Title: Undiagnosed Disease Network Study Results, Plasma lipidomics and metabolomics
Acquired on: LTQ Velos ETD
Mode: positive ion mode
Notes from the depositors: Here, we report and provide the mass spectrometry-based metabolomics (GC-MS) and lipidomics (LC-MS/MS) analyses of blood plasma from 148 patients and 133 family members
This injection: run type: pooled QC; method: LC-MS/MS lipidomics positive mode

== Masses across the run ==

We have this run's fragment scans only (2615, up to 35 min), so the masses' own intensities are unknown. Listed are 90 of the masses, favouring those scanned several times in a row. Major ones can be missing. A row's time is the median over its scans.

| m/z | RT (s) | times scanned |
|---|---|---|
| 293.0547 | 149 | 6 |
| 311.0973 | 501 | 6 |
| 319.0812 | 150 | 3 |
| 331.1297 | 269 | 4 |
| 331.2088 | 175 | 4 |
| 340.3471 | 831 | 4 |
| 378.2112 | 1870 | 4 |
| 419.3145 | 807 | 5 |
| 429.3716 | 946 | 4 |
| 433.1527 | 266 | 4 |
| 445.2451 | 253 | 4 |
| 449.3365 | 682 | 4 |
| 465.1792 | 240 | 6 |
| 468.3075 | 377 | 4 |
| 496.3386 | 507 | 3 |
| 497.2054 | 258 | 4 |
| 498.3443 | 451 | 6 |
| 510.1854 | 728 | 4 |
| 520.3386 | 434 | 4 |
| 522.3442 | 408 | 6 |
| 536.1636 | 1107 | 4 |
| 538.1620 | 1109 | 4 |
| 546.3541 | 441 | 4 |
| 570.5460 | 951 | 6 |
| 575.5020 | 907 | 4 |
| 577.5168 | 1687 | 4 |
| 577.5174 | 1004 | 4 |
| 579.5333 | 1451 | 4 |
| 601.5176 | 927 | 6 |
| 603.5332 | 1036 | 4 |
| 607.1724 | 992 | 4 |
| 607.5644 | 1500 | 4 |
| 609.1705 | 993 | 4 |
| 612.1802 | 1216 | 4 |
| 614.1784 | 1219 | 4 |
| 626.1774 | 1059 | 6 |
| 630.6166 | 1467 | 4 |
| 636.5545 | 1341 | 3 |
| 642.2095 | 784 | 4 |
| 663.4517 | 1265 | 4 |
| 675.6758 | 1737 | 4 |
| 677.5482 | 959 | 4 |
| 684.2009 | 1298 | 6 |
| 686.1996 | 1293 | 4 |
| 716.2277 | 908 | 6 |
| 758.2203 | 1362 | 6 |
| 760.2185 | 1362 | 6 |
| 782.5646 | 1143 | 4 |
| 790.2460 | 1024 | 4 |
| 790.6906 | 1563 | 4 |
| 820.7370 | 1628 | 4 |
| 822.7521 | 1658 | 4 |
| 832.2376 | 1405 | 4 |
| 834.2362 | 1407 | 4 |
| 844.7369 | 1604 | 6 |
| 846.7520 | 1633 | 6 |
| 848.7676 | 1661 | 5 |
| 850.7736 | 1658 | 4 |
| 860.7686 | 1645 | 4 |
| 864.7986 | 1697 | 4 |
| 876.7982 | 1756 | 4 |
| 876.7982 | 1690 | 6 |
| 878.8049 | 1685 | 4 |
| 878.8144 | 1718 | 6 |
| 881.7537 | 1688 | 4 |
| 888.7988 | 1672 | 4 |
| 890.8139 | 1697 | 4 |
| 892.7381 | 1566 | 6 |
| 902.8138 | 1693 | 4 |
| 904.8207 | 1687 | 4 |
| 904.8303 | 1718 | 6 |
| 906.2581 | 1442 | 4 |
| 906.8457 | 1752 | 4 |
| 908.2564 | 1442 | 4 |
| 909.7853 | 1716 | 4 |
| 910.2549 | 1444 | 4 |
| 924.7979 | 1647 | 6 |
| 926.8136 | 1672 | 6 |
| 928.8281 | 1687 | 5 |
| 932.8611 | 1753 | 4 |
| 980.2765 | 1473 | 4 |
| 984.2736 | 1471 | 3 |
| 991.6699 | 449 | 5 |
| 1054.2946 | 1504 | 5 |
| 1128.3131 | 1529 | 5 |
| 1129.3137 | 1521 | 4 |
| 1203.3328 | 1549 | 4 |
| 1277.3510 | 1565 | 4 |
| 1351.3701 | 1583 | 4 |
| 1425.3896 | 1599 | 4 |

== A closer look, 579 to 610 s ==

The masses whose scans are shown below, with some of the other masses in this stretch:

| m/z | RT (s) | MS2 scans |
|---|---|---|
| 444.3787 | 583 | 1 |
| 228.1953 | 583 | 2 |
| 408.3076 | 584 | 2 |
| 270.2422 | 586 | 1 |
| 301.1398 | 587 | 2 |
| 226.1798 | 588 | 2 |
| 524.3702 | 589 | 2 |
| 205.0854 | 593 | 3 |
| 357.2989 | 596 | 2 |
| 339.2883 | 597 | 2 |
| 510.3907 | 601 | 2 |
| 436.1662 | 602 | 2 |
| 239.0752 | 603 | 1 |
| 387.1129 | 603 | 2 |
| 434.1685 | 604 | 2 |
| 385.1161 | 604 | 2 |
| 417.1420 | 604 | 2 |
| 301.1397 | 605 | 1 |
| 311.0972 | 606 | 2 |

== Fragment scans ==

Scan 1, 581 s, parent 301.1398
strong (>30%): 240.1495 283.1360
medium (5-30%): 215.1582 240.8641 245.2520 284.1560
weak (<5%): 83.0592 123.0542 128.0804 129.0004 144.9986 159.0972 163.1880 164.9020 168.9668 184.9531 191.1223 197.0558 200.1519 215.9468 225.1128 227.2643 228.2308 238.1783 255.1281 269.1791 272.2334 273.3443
Ion formula C16H22NaO4+; adduct and structure open. Another ion of the same compound would help confirm this.

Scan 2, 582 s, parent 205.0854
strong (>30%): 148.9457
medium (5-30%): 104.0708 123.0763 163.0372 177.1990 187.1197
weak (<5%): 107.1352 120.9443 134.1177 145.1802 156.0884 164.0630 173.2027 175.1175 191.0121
Best ion formula, uncertain: C12H13O3+. This scan alone may not settle the call. Some main peaks are unassigned, so the spectrum may be mixed.

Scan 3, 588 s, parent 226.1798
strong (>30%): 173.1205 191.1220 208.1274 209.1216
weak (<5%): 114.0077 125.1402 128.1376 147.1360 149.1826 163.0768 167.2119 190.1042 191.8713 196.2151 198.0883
Ion formula C13H24NO2+; adduct and structure open. This scan alone may not settle the call. Some main peaks are unassigned, so the spectrum may be mixed.

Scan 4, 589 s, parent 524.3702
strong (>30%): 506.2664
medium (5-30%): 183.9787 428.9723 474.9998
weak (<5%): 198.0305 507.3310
Best ion formula, uncertain: C26H55NO7P+. Some main peaks are unassigned, so the spectrum may be mixed.

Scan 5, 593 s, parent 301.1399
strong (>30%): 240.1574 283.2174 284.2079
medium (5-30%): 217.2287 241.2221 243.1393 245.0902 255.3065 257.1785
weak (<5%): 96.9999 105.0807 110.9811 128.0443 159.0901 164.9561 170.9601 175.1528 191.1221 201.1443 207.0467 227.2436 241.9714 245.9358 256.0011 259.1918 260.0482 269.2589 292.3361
Ion formula C16H22NaO4+; adduct and structure open. Another ion of the same compound would help confirm this.

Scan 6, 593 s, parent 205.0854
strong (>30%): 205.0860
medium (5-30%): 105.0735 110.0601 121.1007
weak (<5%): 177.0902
Tentatively 2,4,6-trimethylbenzene-1,3,5-tricarbaldehyde, Cc1c(C=O)c(C)c(C=O)c(C)c1C=O (C12H12O3, [M+H]+).
Peak formulas, by exact mass:
205.0860 precursor
177.0902 C11H13O2+ loss of CO
121.1007 C9H13+ loss of C3O3
Chance of each structure for C12H12O3 [M+H]+:
0.52 2,4,6-trimethylbenzene-1,3,5-tricarbaldehyde, Cc1c(C=O)c(C)c(C=O)c(C)c1C=O
0.03 CC=CC(=O)C1=C(C)C(=O)C(C)=CC1=O
0.45 none of these

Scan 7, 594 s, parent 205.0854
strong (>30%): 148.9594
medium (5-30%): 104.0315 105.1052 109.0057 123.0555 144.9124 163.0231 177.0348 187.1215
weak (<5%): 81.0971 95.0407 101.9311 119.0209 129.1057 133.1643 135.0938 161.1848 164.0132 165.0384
Ion formula C12H13O3+; adduct and structure open. This scan alone may not settle the call. Some main peaks are unassigned, so the spectrum may be mixed.

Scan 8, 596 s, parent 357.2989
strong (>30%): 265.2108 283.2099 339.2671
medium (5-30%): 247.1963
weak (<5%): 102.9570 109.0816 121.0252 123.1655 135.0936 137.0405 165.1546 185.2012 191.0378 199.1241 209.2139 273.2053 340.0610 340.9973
Ion formula C21H41O4+; adduct and structure open. This scan alone may not settle the call. Some main peaks are unassigned, so the spectrum may be mixed.

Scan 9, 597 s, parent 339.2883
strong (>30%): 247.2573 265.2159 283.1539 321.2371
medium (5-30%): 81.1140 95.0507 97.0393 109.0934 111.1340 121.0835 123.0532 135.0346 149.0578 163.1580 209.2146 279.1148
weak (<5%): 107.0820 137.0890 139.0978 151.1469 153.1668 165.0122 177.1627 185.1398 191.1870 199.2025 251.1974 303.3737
Best ion formula, uncertain: C21H39O3+. Some main peaks are unassigned, so the spectrum may be mixed.

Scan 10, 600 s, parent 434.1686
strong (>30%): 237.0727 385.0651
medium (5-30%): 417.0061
Best ion formula, uncertain: C22H26F2N3O2S+. This scan alone may not settle the call. Some main peaks are unassigned, so the spectrum may be mixed.

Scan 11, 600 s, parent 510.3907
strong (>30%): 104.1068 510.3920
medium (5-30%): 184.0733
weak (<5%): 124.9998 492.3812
Likely the lipid LPC O-18:0 (C26H56NO6P, [M+H]+).
Peak formulas, by exact mass:
510.3920 precursor
184.0733 C5H15NO4P+
104.1068 C5H14NO+

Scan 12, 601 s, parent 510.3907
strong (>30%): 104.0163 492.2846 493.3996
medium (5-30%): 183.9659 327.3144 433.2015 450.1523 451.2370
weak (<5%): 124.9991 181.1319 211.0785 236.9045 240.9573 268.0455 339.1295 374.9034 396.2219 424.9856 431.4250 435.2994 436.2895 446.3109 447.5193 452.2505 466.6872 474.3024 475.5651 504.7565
Best ion formula, uncertain: C26H57NO6P+. Some main peaks are unassigned, so the spectrum may be mixed.

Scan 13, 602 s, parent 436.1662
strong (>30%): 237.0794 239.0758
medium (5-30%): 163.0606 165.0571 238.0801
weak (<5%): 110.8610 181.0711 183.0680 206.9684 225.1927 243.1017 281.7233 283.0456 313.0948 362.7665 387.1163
Best ion formula, uncertain: C24H23FN3O4+. This scan alone may not settle the call.

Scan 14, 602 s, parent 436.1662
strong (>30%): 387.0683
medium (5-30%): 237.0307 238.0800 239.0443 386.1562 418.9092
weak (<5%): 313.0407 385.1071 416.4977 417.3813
Best ion formula, uncertain: C24H23FN3O4+. This scan alone may not settle the call. Some main peaks are unassigned, so the spectrum may be mixed.

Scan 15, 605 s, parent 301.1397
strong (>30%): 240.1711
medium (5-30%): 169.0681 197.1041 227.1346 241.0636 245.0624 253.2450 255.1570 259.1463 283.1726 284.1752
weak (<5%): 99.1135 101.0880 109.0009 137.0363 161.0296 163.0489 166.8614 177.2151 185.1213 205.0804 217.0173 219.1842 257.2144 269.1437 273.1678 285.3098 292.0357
Best ion formula, uncertain: C16H22NaO4+. This scan alone may not settle the call.

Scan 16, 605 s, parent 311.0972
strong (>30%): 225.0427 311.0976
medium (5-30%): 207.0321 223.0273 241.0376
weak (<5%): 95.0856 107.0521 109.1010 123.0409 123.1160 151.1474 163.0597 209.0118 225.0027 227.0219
Reads as siloxane background ion.

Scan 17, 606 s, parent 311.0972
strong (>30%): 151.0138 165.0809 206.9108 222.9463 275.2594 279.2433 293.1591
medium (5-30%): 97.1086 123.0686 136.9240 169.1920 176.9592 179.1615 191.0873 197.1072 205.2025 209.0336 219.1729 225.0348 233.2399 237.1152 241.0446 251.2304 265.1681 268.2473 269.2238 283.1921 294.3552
Reads as siloxane background ion. This scan alone may not settle the call.

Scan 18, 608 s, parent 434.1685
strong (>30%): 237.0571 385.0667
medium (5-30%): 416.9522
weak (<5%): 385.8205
Best ion formula, uncertain: C22H26F2N3O2S+. This scan alone may not settle the call. Some main peaks are unassigned, so the spectrum may be mixed.

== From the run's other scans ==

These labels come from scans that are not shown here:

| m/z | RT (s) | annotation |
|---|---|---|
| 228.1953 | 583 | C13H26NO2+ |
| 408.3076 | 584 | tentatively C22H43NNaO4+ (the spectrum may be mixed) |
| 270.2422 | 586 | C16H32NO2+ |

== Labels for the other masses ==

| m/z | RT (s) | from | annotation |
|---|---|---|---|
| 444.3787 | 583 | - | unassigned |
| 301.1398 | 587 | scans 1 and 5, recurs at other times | probably C16H22NaO4+ (perhaps background, or a peak's tail) |
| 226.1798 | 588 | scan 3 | probably C13H24NO2+ (the spectrum may be mixed) |
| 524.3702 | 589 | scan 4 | tentatively C26H55NO7P+ (the spectrum may be mixed) |
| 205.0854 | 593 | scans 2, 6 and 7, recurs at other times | tentatively 2,4,6-trimethylbenzene-1,3,5-tricarbaldehyde, C12H12O3 [M+H]+ (perhaps background, or a peak's tail) |
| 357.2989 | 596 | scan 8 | probably C21H41O4+ (the spectrum may be mixed) |
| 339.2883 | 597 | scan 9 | tentatively C21H39O3+ (the spectrum may be mixed) |
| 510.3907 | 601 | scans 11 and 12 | likely LPC O-18:0, C26H56NO6P [M+H]+ |
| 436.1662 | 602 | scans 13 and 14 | tentatively C24H23FN3O4+ |
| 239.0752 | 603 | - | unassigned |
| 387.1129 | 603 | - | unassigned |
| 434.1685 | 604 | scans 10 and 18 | tentatively C22H26F2N3O2S+ (the spectrum may be mixed) |
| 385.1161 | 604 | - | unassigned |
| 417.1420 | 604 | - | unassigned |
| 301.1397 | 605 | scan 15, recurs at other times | tentatively C16H22NaO4+ (perhaps background, or a peak's tail) |
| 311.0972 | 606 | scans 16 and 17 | probably a siloxane background ion |